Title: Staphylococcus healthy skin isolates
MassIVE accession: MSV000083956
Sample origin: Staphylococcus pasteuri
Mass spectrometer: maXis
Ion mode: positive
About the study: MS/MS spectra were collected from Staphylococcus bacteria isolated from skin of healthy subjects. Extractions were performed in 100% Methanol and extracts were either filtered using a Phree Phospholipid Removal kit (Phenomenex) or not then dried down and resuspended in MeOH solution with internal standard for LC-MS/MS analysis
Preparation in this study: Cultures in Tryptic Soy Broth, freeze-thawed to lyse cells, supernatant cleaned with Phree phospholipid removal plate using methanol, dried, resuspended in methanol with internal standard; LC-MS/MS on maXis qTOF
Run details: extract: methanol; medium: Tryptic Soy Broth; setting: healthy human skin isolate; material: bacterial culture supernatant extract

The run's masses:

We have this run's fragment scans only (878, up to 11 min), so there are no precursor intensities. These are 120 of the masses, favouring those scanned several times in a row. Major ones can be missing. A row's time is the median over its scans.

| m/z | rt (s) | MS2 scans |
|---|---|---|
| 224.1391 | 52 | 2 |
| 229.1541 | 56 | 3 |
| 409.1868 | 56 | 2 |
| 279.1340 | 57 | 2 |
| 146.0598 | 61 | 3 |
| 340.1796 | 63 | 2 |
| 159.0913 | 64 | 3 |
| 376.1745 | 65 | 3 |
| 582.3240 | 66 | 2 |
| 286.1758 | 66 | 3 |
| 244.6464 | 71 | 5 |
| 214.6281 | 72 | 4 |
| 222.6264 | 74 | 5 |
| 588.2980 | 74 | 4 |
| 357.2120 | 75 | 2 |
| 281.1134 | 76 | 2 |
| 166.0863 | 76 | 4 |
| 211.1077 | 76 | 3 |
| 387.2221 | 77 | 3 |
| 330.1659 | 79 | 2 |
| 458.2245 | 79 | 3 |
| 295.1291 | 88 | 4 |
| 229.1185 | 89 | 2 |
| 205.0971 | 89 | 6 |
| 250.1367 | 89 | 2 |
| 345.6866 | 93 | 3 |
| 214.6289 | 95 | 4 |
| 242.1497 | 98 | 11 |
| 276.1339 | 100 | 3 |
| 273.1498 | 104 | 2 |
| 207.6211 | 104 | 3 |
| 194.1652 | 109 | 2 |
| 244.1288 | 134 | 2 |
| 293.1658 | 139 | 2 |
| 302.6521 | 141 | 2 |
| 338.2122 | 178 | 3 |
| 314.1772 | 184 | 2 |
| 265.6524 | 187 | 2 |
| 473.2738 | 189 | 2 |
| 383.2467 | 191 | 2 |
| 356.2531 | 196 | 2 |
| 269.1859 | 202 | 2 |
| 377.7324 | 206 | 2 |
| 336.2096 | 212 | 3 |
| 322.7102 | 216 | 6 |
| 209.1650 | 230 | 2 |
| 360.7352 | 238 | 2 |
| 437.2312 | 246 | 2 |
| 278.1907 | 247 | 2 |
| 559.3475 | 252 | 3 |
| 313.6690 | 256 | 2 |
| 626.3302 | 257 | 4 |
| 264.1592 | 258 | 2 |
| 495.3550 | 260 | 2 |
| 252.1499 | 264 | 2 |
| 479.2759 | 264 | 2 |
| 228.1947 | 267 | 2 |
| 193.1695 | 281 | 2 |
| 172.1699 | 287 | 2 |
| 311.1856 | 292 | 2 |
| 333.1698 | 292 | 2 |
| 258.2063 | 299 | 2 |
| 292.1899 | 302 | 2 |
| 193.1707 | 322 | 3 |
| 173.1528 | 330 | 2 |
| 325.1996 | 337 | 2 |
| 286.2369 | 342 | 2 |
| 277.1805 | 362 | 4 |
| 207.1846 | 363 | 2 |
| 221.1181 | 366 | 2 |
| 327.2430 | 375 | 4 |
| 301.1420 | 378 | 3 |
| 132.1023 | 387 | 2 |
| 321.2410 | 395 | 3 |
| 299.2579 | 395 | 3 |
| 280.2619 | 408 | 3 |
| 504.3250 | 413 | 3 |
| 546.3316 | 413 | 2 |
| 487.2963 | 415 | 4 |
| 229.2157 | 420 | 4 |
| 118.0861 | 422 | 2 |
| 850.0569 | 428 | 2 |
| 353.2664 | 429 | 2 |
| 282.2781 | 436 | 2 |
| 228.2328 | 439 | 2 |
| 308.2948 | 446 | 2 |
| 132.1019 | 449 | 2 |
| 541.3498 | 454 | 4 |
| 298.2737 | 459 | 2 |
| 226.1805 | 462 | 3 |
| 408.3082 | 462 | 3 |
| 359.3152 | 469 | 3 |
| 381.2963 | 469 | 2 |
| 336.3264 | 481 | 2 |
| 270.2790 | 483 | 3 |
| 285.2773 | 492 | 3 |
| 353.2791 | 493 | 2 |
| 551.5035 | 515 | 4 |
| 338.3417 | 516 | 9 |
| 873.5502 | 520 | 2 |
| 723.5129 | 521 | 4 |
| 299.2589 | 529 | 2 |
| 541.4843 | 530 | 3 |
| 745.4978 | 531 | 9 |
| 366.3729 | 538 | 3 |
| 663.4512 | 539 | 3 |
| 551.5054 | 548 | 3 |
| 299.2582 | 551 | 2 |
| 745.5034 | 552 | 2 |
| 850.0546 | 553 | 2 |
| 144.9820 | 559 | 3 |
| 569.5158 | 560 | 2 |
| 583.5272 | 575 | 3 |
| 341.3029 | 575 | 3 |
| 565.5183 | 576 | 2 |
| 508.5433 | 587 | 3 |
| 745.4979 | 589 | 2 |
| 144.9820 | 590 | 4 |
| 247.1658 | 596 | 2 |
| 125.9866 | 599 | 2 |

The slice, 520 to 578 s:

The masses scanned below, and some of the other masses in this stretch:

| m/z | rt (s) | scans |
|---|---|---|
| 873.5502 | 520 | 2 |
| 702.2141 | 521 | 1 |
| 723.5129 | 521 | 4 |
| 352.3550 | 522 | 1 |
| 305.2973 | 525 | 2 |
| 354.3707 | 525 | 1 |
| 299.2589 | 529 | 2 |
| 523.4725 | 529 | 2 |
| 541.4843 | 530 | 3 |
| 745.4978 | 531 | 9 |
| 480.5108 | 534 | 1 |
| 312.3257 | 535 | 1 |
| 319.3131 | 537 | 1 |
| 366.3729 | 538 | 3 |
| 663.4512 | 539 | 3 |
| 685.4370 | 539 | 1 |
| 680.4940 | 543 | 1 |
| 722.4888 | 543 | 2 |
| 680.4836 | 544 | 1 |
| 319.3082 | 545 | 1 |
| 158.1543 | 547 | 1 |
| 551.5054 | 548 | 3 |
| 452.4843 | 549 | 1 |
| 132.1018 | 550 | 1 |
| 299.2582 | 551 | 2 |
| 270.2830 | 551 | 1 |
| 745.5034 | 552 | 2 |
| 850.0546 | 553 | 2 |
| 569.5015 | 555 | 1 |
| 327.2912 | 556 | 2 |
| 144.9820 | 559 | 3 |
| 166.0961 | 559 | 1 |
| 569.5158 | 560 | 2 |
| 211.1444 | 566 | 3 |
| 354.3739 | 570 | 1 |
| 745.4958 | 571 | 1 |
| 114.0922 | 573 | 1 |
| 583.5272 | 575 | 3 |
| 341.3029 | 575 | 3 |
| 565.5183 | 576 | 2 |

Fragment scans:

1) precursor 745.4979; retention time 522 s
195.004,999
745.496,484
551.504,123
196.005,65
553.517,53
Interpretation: Likely formula C38H75O10P ([M+Na]+, ion C38H75NaO10P+). Class: Glycerophospholipids.

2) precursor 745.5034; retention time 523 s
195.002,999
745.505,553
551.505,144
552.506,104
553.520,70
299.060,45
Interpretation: Tentative composition C38H75NaO10P+. Class: Glycerophospholipids.
Peak assignments: 195.002: C3H9NaO6P+; 553.520: C35H69O4+; 745.505: C38H75NaO10P+ (precursor)

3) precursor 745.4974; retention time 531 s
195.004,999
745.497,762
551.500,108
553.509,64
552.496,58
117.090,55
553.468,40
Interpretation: Likely formula C38H75O10P ([M+Na]+, ion C38H75NaO10P+). Class: Glycerophospholipids.
Peak assignments: 117.090: C6H13O2+; 745.497: C38H75NaO10P+ (precursor)

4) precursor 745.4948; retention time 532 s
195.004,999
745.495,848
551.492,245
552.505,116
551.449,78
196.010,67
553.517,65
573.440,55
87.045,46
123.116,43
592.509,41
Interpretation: Tentative composition C38H75NaO10P+. Class: Glycerophospholipids.
Peak assignments: 87.045: C4H7O2+; 745.495: C38H75NaO10P+ (precursor)

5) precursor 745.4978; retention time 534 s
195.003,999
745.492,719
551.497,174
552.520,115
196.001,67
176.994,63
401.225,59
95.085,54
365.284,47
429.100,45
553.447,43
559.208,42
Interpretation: Likely formula C38H75O10P ([M+Na]+, ion C38H75NaO10P+). Class: Glycerophospholipids.
Peak assignments: 195.003: C3H9NaO6P+; 745.492: C38H75NaO10P+ (precursor)

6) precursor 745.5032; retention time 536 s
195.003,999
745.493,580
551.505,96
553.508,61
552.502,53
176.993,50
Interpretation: Tentative composition C38H75NaO10P+. A better scan would help confirm this.

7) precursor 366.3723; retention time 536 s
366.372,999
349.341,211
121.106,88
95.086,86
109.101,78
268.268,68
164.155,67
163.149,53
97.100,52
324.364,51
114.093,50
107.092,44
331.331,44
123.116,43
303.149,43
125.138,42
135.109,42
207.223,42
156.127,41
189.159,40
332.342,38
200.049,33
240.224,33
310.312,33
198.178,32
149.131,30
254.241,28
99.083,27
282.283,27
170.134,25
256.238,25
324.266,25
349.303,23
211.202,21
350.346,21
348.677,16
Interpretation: Tentative composition C24H48NO+. A better scan would help confirm this.

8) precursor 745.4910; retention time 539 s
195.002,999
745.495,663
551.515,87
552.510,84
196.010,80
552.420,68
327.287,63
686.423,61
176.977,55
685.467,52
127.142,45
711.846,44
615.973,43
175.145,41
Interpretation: Likely formula C38H75O10P ([M+Na]+, ion C38H75NaO10P+). Class: Glycerophospholipids. A better scan would help confirm this.
Peak assignments: 195.002: C3H9NaO6P+; 327.287: C20H39O3+; 745.495: C38H75NaO10P+ (precursor)

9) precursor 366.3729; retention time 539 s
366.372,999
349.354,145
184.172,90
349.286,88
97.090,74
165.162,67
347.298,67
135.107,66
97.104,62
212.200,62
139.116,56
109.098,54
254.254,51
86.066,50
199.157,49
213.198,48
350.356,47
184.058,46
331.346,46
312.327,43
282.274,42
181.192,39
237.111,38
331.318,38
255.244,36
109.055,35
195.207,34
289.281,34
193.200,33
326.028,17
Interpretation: Tentative composition C24H48NO+. A better scan would help confirm this.

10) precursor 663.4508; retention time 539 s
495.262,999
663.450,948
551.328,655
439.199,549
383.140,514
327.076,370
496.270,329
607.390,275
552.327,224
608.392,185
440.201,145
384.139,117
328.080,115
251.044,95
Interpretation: The ion is C42H64O4P+. Class: Organic phosphoric acids and derivatives.
Peak assignments: 251.044: C12H12O4P+; 383.140: C22H24O4P+; 439.199: C26H32O4P+; 495.262: C30H40O4P+; 551.328: C34H48O4P+; 607.390: C38H56O4P+ (C4H8 lost); 663.450: C42H64O4P+ (precursor)

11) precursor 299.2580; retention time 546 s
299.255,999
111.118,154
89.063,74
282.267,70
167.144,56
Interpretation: Tentative composition C18H35O3+.
Peak assignments: 111.118: C8H15+; 167.144: C11H19O+; 299.255: C18H35O3+ (precursor)

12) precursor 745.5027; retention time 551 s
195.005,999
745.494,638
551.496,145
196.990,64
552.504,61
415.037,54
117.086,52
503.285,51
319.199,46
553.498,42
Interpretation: Likely formula C38H75O10P ([M+Na]+, ion C38H75NaO10P+). Class: Glycerophospholipids.

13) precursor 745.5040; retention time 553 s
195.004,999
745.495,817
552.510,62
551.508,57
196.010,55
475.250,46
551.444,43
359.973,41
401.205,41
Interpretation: Tentative composition C38H75NaO10P+. Class: Glycerophospholipids.
Peak assignments: 551.508: C35H67O4+; 745.495: C38H75NaO10P+ (precursor)

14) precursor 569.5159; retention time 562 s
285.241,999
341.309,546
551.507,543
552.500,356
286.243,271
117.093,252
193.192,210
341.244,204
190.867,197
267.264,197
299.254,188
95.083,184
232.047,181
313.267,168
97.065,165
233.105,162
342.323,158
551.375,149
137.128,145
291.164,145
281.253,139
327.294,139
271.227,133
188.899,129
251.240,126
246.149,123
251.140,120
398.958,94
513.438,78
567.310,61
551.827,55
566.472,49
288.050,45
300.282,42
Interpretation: Tentative composition C35H69O5+. Much of the strong signal is not assigned to this ion.

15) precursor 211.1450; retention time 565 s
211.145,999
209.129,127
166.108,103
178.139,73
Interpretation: Tentative composition C11H19N2O2+. A better scan would help confirm this.

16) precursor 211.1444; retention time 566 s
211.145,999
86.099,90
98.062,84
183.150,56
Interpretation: Likely formula C11H18N2O2 ([M+H]+, ion C11H19N2O2+).

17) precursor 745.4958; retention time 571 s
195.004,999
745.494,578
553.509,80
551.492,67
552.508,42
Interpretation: Likely formula C38H75O10P ([M+Na]+, ion C38H75NaO10P+). Class: Glycerophospholipids.

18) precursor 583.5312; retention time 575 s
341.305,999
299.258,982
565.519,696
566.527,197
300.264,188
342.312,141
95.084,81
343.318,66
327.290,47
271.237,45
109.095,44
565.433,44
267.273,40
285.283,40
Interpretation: Tentative composition C36H71O5+.
Peak assignments: 95.084: C7H11+; 299.258: C18H35O3+; 327.290: C20H39O3+; 341.305: C21H41O3+; 565.519: C36H69O4+ (H2O lost)

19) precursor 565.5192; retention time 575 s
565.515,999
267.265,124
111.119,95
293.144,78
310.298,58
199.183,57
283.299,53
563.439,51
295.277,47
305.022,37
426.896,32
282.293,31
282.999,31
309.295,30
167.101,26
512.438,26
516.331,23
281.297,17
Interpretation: The ion is C36H69O4+. This ion alone may not settle the call.

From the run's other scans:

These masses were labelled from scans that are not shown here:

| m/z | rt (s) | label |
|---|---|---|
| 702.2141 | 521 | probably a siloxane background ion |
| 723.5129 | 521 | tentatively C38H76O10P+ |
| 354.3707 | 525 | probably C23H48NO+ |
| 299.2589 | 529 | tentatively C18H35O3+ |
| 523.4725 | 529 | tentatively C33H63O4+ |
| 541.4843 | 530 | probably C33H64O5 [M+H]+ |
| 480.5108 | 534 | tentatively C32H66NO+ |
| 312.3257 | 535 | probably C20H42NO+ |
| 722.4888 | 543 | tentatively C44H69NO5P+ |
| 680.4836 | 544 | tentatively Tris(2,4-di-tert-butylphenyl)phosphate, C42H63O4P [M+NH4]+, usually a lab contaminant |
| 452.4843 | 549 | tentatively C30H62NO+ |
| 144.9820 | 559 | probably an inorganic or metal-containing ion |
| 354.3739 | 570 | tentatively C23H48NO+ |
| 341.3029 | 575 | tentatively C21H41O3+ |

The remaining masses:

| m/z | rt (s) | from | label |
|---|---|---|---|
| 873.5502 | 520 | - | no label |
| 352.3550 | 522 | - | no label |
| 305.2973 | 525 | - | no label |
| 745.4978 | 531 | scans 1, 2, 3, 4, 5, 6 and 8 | probably C38H75O10P [M+Na]+ |
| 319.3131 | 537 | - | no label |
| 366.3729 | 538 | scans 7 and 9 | tentatively C24H48NO+ |
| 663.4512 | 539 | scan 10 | C42H64O4P+ |
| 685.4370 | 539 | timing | probably [M+Na]+ of the molecule that gives 680.4836 (tentatively Tris(2,4-di-tert-butylphenyl)phosphate), usually a lab contaminant |
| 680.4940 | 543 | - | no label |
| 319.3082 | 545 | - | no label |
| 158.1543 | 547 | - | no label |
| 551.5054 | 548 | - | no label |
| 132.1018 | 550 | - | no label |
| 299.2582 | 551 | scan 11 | tentatively C18H35O3+ |
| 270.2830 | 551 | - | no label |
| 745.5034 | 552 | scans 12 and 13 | probably C38H75O10P [M+Na]+ |
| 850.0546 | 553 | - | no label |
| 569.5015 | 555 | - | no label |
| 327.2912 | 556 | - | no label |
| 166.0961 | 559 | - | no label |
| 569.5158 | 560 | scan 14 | tentatively C35H69O5+ (the spectrum may be mixed) |
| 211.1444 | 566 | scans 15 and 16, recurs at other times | probably C11H18N2O2 [M+H]+ (perhaps background, or a peak's tail) |
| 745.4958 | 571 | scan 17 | probably C38H75O10P [M+Na]+ |
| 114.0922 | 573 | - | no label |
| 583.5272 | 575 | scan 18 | tentatively C36H71O5+ |
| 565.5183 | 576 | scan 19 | probably C36H69O4+ |

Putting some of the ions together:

- At 544 s, 2 masses probably come from one molecule, tentatively Tris(2,4-di-tert-butylphenyl)phosphate (C42H63O4P), usually a lab contaminant: 680.4836 [M+NH4]+ and 685.4370 [M+Na]+.